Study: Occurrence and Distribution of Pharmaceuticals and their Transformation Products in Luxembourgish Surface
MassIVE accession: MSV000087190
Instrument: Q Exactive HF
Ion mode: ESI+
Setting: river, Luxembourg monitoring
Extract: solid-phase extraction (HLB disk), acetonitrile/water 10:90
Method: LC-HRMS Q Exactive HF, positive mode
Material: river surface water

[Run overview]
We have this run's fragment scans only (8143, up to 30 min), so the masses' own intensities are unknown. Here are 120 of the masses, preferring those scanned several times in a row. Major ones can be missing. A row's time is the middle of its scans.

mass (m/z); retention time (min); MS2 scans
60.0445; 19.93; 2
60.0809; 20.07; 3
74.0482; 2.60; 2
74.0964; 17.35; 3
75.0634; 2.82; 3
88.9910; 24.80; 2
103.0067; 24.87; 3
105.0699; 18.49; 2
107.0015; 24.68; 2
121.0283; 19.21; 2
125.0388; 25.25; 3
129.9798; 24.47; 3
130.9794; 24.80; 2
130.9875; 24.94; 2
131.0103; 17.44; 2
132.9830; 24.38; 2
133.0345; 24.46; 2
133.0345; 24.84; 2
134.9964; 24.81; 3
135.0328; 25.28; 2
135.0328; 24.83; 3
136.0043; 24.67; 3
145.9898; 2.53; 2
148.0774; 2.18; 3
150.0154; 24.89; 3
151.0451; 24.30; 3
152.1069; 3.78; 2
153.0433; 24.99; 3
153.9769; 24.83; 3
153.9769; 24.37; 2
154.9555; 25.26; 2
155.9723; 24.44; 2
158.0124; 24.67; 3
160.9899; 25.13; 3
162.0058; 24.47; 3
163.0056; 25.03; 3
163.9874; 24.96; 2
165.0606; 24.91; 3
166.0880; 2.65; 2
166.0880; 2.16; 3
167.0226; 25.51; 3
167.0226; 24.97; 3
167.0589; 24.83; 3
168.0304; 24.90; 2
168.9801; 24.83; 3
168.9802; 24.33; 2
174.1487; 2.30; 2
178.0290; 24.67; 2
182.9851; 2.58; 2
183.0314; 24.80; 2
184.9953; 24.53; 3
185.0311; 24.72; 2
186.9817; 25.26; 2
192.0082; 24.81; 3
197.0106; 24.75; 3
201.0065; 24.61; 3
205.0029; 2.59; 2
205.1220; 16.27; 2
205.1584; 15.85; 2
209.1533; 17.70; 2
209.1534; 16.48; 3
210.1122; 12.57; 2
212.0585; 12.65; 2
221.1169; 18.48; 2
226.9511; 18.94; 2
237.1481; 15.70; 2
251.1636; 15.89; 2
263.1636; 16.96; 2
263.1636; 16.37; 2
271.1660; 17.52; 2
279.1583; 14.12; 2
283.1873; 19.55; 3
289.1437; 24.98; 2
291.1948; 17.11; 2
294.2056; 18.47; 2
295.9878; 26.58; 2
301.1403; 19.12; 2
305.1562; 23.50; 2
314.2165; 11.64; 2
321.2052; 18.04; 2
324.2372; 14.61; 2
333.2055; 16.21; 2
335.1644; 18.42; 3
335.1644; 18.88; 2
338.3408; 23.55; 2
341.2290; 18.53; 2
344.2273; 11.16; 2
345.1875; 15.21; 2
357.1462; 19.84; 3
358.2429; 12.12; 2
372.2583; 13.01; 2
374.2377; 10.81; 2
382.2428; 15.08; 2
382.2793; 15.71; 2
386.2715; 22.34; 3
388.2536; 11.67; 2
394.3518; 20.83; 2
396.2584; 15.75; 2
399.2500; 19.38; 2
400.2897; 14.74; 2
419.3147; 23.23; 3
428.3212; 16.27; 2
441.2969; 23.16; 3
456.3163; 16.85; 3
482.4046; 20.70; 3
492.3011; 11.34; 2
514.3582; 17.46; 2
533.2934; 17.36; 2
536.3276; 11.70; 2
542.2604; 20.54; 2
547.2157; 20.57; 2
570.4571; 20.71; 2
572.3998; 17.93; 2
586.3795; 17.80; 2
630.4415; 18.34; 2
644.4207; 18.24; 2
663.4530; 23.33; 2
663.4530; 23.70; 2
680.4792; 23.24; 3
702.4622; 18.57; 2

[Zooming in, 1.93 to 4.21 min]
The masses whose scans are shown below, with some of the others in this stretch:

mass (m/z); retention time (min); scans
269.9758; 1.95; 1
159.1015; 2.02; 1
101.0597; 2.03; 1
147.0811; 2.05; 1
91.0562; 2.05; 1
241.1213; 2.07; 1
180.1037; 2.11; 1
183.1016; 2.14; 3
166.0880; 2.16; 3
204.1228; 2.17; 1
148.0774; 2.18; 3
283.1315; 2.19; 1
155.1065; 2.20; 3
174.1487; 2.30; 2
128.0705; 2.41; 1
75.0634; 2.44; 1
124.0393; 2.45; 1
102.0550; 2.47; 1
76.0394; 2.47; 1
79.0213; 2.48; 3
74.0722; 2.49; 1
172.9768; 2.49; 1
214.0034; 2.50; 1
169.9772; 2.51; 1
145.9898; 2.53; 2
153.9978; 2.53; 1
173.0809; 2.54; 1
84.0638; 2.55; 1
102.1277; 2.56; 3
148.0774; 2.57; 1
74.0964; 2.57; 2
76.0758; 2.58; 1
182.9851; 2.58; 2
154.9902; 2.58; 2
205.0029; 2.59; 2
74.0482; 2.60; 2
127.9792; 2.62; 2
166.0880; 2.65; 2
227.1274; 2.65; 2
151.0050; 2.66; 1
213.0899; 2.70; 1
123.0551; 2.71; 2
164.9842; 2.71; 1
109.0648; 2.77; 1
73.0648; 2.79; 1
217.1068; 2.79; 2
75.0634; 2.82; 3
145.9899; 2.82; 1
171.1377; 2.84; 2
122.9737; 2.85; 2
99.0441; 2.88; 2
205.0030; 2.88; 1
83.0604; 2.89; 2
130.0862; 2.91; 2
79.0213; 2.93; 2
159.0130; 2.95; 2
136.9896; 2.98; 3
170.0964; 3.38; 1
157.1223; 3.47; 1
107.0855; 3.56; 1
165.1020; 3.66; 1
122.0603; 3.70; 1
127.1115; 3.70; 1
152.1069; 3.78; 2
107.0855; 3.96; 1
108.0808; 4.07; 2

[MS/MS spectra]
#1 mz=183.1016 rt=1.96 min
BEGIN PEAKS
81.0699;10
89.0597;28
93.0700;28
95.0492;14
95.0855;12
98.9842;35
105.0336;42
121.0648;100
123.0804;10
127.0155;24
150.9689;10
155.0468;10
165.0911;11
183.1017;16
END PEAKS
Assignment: Ion C10H15O3+, likely [M+H]+ of C10H14O3; structure open.
Chance of each structure for C10H14O3 [M+H]+: 2-(2-phenoxyethoxy)ethanol, OCCOCCOc1ccccc1 0.35; something else 0.65
Annotated peaks: m/z 81.0699 C6H9+; m/z 89.0597 C4H9O2+ loss of C6H6O; m/z 93.0700 C7H9+ loss of C3H6O3; m/z 95.0492 C6H7O+ loss of C4H8O2; m/z 95.0855 C7H11+ loss of C3H4O3; m/z 105.0336 C7H5O+; m/z 121.0648 C8H9O+ loss of C2H6O2; m/z 123.0804 C8H11O+ loss of C2H4O2; m/z 165.0911 C10H13O2+ loss of H2O; m/z 183.1017 C10H15O3+ precursor

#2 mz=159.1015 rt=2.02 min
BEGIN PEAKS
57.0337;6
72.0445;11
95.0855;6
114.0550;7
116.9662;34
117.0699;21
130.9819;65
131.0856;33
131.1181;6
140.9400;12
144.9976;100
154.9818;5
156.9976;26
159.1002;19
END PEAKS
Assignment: The ion is C8H15O3+. Another ion of the same compound would help confirm this.

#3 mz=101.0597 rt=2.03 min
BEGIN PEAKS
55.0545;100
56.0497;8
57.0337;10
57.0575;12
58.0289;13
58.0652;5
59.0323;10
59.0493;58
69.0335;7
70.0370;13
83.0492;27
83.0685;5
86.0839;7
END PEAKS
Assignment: Ion C5H9O2+, likely [M+H]+ of C5H8O2; structure open.
Chance of each structure for C5H8O2 [M+H]+: 5-valerolactone, O=C1CCCCO1 0.13; Gamma-Valerolactone, CC1CCC(=O)O1 0.07; Glutaraldehyde, O=CCCCC=O 0.05; Acetylacetone, CC(=O)CC(C)=O 0.04; something else 0.71
Annotated peaks: m/z 55.0545 C4H7+ loss of CH2O2; m/z 57.0337 C3H5O+ loss of C2H4O; m/z 59.0493 C3H7O+ loss of C2H2O; m/z 69.0335 C4H5O+ loss of CH4O; m/z 83.0492 C5H7O+ loss of H2O

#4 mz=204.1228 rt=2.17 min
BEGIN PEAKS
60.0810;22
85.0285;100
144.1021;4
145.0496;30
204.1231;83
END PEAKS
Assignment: The ion is C9H18NO4+. Likely class: Carboxylic acids and derivatives.
Annotated peaks: m/z 60.0810 C3H10N+; m/z 85.0285 C4H5O2+; m/z 144.1021 C7H14NO2+ loss of C2H4O2; m/z 145.0496 C6H9O4+ loss of C3H9N; m/z 204.1231 C9H18NO4+ precursor

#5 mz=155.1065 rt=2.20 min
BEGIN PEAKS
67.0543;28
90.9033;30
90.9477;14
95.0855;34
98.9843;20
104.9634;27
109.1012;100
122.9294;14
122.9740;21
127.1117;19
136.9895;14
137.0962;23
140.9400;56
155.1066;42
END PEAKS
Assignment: Ion C9H15O2+, likely [M+H]+ of C9H14O2; structure open.
Annotated peaks: m/z 67.0543 C5H7+ loss of C4H8O2; m/z 95.0855 C7H11+ loss of C2H4O2; m/z 109.1012 C8H13+ loss of CH2O2; m/z 127.1117 C8H15O+ loss of CO; m/z 137.0962 C9H13O+ loss of H2O; m/z 155.1066 C9H15O2+ precursor

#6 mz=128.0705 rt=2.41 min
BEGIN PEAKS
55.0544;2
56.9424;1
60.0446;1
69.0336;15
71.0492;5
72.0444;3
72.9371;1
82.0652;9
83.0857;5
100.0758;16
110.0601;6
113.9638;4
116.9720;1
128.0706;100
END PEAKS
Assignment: Level 3: related to the [M+H-H2O]+ ion of 5-aminolevulinic acid, NCC(=O)CCC(=O)O, with +CH2 (+14.0157 Da). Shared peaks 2, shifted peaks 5. That gives C6H10NO2+. The formula is firmer than the structure.
Annotated peaks: m/z 60.0446 C2H6NO+ loss of C4H4O; m/z 69.0336 C4H5O+ loss of C2H5NO; m/z 72.0444 C3H6NO+ loss of C3H4O; m/z 82.0652 C5H8N+ loss of CH2O2; m/z 100.0758 C5H10NO+ loss of CO; m/z 110.0601 C6H8NO+ loss of H2O; m/z 128.0706 C6H10NO2+ precursor

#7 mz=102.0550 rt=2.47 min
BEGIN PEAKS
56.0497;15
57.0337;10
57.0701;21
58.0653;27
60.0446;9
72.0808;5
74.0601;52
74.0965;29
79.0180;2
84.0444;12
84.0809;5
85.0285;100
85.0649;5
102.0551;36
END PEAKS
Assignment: Ion C4H8NO2+, likely [M+H]+ of C4H7NO2; structure open.
Chance of each structure for C4H7NO2 [M+H]+: Homoserine lactone, NC1CCOC1=O 0.13; 4-aminooxolan-2-one, NC1COC(=O)C1 0.04; Acetoacetamide, CC(=O)CC(N)=O 0.03; 5-aminooxolan-2-one, NC1CCC(=O)O1 0.03; something else 0.77
Annotated peaks: m/z 56.0497 C3H6N+ loss of CH2O2; m/z 57.0337 C3H5O+ loss of CH3NO; m/z 58.0653 C3H8N+ loss of CO2; m/z 60.0446 C2H6NO+ loss of C2H2O; m/z 74.0601 C3H8NO+ loss of CO; m/z 84.0444 C4H6NO+ loss of H2O; m/z 85.0285 C4H5O2+ loss of NH3; m/z 102.0551 C4H8NO2+ precursor

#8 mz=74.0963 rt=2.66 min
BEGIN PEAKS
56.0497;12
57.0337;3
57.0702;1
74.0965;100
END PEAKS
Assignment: Ion formula probably C4H12N+. Possibly formed in the source.

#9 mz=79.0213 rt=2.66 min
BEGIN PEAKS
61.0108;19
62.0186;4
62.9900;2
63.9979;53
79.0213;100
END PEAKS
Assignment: C2H6OS, seen as [M+H]+; assigned to Dimethyl sulfoxide, C[S+](C)[O-].
Chance of each structure for C2H6OS [M+H]+: Dimethyl sulfoxide, C[S+](C)[O-] 0.90; something else 0.10
Annotated peaks: m/z 61.0108 C2H5S+ loss of H2O; m/z 79.0213 C2H7OS+ precursor

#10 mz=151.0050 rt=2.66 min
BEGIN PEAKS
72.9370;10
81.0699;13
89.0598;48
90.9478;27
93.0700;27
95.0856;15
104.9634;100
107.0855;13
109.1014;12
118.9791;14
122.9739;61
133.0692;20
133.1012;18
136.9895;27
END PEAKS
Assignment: Likely inorganic or metal-containing ion.

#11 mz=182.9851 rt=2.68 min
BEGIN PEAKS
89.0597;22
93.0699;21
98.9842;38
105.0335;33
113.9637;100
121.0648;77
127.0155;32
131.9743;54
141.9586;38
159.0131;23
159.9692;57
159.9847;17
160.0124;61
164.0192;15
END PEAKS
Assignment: Probably not a sample metabolite as such: iron adduct ion, FeC5H7N2O2+.

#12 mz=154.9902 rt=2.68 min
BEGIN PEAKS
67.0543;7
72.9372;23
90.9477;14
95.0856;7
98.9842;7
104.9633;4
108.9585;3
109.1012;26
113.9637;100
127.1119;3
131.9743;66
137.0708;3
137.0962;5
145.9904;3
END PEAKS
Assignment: Probably not a sample metabolite as such: iron adduct ion, FeC4H7N2O+.

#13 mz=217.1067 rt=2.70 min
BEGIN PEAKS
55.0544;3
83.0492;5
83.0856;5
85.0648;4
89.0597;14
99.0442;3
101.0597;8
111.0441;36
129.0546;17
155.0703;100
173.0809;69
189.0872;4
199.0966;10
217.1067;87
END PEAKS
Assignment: [M+H]+ of C10H16O5; a weak lead is Lactone G (AA-DEG), O=C1CCCCC(=O)OCCOCCO1 or something close to it.
Chance of each structure for C10H16O5 [M+H]+: Lactone G (AA-DEG), O=C1CCCCC(=O)OCCOCCO1 0.47; something else 0.53
Annotated peaks: m/z 83.0492 C5H7O+; m/z 83.0856 C6H11+; m/z 89.0597 C4H9O2+; m/z 101.0597 C5H9O2+; m/z 111.0441 C6H7O2+; m/z 129.0546 C6H9O3+ loss of C4H8O2; m/z 155.0703 C8H11O3+ loss of C2H6O2; m/z 173.0809 C8H13O4+ loss of C2H4O; m/z 199.0966 C10H15O4+ loss of H2O; m/z 217.1067 C10H17O5+ precursor

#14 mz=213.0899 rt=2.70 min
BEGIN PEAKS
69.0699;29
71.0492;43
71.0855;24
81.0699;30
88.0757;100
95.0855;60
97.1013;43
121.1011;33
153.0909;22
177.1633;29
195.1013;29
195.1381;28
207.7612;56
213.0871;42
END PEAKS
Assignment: Ion formula probably C9H14ClN4+. A better scan would help confirm this.

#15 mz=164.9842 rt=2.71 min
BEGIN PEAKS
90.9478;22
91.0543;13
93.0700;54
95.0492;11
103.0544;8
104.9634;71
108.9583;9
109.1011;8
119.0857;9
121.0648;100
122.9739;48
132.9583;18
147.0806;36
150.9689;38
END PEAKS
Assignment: Probably not a sample metabolite as such: iron adduct ion, FeC3H9O4+.

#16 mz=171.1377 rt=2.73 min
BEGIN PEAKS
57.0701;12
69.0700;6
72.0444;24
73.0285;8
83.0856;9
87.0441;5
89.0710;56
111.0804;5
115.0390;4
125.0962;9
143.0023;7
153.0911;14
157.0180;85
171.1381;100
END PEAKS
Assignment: Ion C10H19O2+, likely [M+H]+ of C10H18O2; structure open.

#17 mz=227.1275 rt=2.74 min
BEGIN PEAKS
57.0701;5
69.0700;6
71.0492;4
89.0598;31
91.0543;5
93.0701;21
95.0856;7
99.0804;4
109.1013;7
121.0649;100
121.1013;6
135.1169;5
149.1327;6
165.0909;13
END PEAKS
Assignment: Ion C12H19O4+, likely [M+H]+ of C12H18O4; structure open.
Chance of each structure for C12H18O4 [M+H]+: 2-[2-(2-phenoxyethoxy)ethoxy]ethanol, OCCOCCOCCOc1ccccc1 0.43; something else 0.57
Annotated peaks: m/z 57.0701 C4H9+; m/z 69.0700 C5H9+; m/z 71.0492 C4H7O+; m/z 89.0598 C4H9O2+; m/z 91.0543 C7H7+; m/z 93.0701 C7H9+; m/z 95.0856 C7H11+; m/z 99.0804 C6H11O+; m/z 109.1013 C8H13+; m/z 121.0649 C8H9O+; m/z 121.1013 C9H13+; m/z 135.1169 C10H15+ loss of C2H4O4; m/z 149.1327 C11H17+ loss of CH2O4; m/z 165.0909 C10H13O2+ loss of C2H6O2

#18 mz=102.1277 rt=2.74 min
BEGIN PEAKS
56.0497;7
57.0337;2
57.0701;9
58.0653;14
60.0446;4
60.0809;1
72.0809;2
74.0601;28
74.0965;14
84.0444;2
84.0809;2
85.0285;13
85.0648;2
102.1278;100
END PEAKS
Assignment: The ion is C6H16N+.

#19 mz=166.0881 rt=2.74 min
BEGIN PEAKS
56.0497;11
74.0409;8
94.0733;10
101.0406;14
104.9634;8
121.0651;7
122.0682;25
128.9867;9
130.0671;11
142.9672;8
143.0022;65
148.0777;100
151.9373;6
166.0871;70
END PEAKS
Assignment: Losses from the precursor: H2O to 148.0777, 2 H2O to 130.0671. By mass alone: 121.0651 C8H9O+, 56.0497 C3H6N+. No formula scored well. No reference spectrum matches.

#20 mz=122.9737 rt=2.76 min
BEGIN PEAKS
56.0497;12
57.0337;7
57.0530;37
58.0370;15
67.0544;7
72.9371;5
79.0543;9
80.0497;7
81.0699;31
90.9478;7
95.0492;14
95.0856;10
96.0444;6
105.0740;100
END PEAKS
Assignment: No formula scored well. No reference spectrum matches.

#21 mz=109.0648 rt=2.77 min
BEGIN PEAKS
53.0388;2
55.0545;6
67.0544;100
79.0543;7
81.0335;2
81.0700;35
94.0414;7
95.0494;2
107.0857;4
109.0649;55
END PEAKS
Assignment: The ion is C7H9O+.
Annotated peaks: m/z 55.0545 C4H7+ loss of C3H2O; m/z 67.0544 C5H7+ loss of C2H2O; m/z 79.0543 C6H7+ loss of CH2O; m/z 81.0700 C6H9+ loss of CO; m/z 109.0649 C7H9O+ precursor

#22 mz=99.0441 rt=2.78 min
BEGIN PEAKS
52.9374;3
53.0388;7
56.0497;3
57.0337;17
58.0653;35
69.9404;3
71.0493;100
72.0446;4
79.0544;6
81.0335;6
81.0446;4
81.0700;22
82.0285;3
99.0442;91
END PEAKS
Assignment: The ion is C5H7O2+.
Annotated peaks: m/z 53.0388 C4H5+ loss of CH2O2; m/z 57.0337 C3H5O+ loss of C2H2O; m/z 71.0493 C4H7O+ loss of CO; m/z 81.0335 C5H5O+ loss of H2O; m/z 99.0442 C5H7O2+ precursor

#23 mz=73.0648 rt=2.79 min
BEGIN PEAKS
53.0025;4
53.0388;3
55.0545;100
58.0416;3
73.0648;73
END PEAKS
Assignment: Ion C4H9O+, likely [M+H]+ of C4H8O; structure open.
Chance of each structure for C4H8O [M+H]+: Tetrahydrofuran, C1CCOC1 0.25; Butanone, CCC(C)=O 0.08; 2-methylpropanal, CC(C)C=O 0.06; Cyclobutanol, OC1CCC1 0.03; something else 0.58
Annotated peaks: m/z 55.0545 C4H7+ loss of H2O; m/z 73.0648 C4H9O+ precursor

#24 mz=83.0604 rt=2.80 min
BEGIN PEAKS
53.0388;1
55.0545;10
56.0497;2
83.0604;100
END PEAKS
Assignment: Ion C4H7N2+, likely [M+H]+ of C4H6N2; structure open.

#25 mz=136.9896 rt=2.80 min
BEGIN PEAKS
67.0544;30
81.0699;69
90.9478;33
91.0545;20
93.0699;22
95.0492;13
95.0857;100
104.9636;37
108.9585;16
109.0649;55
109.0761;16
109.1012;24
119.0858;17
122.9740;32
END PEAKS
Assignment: Losses from the precursor: C2H4 to 108.9585, CH4O to 104.9636, C2H6O to 90.9478. No formula scored well. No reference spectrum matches.

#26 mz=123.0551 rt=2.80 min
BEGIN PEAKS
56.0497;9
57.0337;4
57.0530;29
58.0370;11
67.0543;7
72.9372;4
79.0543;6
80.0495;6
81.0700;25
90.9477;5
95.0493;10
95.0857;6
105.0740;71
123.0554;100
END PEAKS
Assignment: The ion is C6H7N2O+. A better scan would help confirm this.

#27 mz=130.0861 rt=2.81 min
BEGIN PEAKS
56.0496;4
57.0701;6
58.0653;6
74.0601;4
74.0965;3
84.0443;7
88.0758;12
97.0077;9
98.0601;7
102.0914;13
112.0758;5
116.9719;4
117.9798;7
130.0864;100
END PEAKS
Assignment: The ion is C6H12NO2+.
Annotated peaks: m/z 56.0496 C3H6N+ loss of C3H6O2; m/z 57.0701 C4H9+ loss of C2H3NO2; m/z 58.0653 C3H8N+ loss of C3H4O2; m/z 74.0601 C3H8NO+ loss of C3H4O; m/z 74.0965 C4H12N+ loss of C2O2; m/z 84.0443 C4H6NO+ loss of C2H6O; m/z 88.0758 C4H10NO+ loss of C2H2O; m/z 98.0601 C5H8NO+ loss of CH4O; m/z 102.0914 C5H12NO+ loss of CO; m/z 112.0758 C6H10NO+ loss of H2O; m/z 130.0864 C6H12NO2+ precursor

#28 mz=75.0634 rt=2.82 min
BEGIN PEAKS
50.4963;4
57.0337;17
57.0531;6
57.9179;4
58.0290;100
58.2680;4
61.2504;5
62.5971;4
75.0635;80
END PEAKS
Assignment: Ion C3H8NO+, likely [M+H]+ of C3H7NO; structure open. What was isolated is the M+1 isotope of that ion.

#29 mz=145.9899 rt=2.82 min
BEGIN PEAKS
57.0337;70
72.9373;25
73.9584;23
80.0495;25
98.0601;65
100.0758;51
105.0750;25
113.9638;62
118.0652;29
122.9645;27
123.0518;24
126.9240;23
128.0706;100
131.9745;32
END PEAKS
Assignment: Losses from the precursor: CH4O to 113.9638. No formula scored well. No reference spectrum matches.

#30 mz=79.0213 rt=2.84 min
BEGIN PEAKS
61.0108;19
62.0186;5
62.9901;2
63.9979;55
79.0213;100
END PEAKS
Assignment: C2H6OS, seen as [M+H]+; assigned to Dimethyl sulfoxide, C[S+](C)[O-].
Chance of each structure for C2H6OS [M+H]+: Dimethyl sulfoxide, C[S+](C)[O-] 0.90; something else 0.10
Annotated peaks: m/z 61.0108 C2H5S+ loss of H2O; m/z 79.0213 C2H7OS+ precursor

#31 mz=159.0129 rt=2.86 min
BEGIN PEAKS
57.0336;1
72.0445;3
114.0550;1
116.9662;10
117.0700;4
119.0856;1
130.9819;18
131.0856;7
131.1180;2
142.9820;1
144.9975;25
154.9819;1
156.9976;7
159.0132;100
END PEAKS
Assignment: Losses from the precursor: C2H4 to 130.9819, C3H6 to 116.9662. No formula scored well. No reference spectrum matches.

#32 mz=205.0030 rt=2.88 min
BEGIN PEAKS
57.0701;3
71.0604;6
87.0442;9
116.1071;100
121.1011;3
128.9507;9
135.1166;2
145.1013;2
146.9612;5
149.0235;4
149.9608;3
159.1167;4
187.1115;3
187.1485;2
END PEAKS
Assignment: Probably not a sample metabolite as such: iron adduct ion, FeC5H11NO4+. A better scan would help confirm this.

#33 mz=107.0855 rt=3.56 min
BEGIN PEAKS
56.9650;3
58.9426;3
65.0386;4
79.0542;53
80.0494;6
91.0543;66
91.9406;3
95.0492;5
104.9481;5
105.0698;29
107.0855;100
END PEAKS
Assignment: The ion is C8H11+.
Chance of each structure for C8H12O [M+H-H2O]+: 2,5-dimethylcyclohexa-2,4-dien-1-ol, CC1=CC=C(C)C(O)C1 0.07; 1,5-dimethylcyclohexa-2,4-dien-1-ol, CC1=CC=CC(C)(O)C1 0.06; 1,4-dimethylcyclohexa-2,4-dien-1-ol, CC1=CCC(C)(O)C=C1 0.05; something else 0.82
Annotated peaks: m/z 65.0386 C5H5+ loss of C3H6; m/z 79.0542 C6H7+ loss of C2H4; m/z 91.0543 C7H7+ loss of CH4; m/z 107.0855 C8H11+ precursor

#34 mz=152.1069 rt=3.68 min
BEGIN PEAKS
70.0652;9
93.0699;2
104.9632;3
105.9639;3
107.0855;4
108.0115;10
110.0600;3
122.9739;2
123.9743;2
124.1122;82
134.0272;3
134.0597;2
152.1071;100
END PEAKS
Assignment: The ion is C9H14NO+.
Annotated peaks: m/z 70.0652 C4H8N+ loss of C5H6O; m/z 107.0855 C8H11+ loss of CH3NO; m/z 124.1122 C8H14N+ loss of CO; m/z 152.1071 C9H14NO+ precursor

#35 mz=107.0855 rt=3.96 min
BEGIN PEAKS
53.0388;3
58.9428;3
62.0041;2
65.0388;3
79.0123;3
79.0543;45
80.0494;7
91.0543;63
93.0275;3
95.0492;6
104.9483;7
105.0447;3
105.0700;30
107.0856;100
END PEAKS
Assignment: The ion is C8H11+.
Chance of each structure for C8H12O [M+H-H2O]+: 2,5-dimethylcyclohexa-2,4-dien-1-ol, CC1=CC=C(C)C(O)C1 0.07; 1,5-dimethylcyclohexa-2,4-dien-1-ol, CC1=CC=CC(C)(O)C1 0.06; 1,4-dimethylcyclohexa-2,4-dien-1-ol, CC1=CCC(C)(O)C=C1 0.05; something else 0.82
Annotated peaks: m/z 53.0388 C4H5+ loss of C4H6; m/z 65.0388 C5H5+ loss of C3H6; m/z 79.0543 C6H7+ loss of C2H4; m/z 91.0543 C7H7+ loss of CH4; m/z 107.0856 C8H11+ precursor

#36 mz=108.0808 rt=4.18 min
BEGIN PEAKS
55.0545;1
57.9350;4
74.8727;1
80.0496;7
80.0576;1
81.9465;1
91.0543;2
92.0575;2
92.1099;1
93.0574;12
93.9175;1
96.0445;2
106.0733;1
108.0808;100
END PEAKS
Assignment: Ion C7H10N+, likely [M+H]+ of C7H9N; structure open.
Chance of each structure for C7H9N [M+H]+: o-Toluidine, Cc1ccccc1N 0.24; 4-Methylaniline, Cc1ccc(N)cc1 0.06; something else 0.70
Annotated peaks: m/z 55.0545 C4H7+ loss of C3H3N; m/z 80.0496 C5H6N+ loss of C2H4; m/z 91.0543 C7H7+ loss of NH3; m/z 93.0574 C6H7N+•; m/z 108.0808 C7H10N+ precursor

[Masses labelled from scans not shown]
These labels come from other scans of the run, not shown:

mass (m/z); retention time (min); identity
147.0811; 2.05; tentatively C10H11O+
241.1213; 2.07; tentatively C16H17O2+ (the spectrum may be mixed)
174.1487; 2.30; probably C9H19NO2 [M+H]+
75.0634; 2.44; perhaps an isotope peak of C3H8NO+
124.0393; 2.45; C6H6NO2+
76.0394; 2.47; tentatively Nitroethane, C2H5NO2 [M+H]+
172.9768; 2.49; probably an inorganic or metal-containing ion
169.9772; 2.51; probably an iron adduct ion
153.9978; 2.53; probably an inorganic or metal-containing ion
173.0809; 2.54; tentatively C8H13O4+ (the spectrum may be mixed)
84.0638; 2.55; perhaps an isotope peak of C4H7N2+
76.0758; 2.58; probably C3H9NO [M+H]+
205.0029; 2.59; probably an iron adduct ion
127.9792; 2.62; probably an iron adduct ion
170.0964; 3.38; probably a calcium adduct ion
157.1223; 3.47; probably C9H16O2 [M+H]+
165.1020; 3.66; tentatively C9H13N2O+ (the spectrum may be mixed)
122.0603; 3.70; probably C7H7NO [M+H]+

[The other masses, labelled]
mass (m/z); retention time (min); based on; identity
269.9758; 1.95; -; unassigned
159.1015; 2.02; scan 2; probably C8H15O3+
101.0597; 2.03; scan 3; probably C5H8O2 [M+H]+
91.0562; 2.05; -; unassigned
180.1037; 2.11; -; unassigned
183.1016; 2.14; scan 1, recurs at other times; probably C10H14O3 [M+H]+ (perhaps background, or a peak's tail)
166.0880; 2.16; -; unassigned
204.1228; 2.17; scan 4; C9H18NO4+
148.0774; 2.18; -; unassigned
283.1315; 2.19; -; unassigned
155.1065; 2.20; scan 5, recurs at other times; probably C9H14O2 [M+H]+ (perhaps background, or a peak's tail)
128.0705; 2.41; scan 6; C6H10NO2+
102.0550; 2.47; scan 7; probably C4H7NO2 [M+H]+
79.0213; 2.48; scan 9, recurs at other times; Dimethyl sulfoxide, C2H6OS [M+H]+, usually a lab contaminant (perhaps background, or a peak's tail)
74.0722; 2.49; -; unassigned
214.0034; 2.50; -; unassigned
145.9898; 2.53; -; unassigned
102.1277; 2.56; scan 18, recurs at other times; probably C6H16N+ (perhaps background, or a peak's tail)
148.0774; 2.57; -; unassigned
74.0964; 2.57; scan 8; tentatively C4H12N+
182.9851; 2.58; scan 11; probably an iron adduct ion
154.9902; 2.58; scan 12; probably an iron adduct ion
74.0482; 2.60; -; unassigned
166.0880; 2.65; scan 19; unassigned
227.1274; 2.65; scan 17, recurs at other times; probably C12H18O4 [M+H]+ (perhaps background, or a peak's tail)
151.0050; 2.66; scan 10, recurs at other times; probably an inorganic or metal-containing ion (perhaps background, or a peak's tail)
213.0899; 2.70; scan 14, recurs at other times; tentatively C9H14ClN4+ (perhaps background, or a peak's tail)
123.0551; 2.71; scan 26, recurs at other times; probably C6H7N2O+ (perhaps background, or a peak's tail)
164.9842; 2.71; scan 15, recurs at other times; probably an iron adduct ion (perhaps background, or a peak's tail)
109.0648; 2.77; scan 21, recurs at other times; C7H9O+ (perhaps background, or a peak's tail)
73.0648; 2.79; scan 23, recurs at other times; probably C4H8O [M+H]+ (perhaps background, or a peak's tail)
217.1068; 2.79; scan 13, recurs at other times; tentatively Lactone G (AA-DEG) or an isomer, C10H16O5 [M+H]+, usually a lab contaminant (perhaps background, or a peak's tail)
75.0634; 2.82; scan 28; perhaps an isotope peak of C3H8NO+
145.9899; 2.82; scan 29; unassigned
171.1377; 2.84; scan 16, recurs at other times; probably C10H18O2 [M+H]+ (perhaps background, or a peak's tail)
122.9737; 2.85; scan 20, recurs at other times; unassigned (perhaps background, or a peak's tail)
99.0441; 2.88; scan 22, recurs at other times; C5H7O2+ (perhaps background, or a peak's tail)
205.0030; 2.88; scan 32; probably an iron adduct ion
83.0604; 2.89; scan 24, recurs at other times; probably C4H6N2 [M+H]+ (perhaps background, or a peak's tail)
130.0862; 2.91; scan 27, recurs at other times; C6H12NO2+ (perhaps background, or a peak's tail)
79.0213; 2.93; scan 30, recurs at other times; Dimethyl sulfoxide, C2H6OS [M+H]+, usually a lab contaminant (perhaps background, or a peak's tail)
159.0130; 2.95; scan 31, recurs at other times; unassigned (perhaps background, or a peak's tail)
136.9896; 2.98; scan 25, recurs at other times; unassigned (perhaps background, or a peak's tail)
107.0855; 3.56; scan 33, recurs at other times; C8H11+ (perhaps background, or a peak's tail)
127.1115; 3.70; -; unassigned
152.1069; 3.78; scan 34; C9H14NO+
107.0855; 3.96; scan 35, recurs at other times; C8H11+ (perhaps background, or a peak's tail)
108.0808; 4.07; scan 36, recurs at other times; probably C7H9N [M+H]+ (perhaps background, or a peak's tail)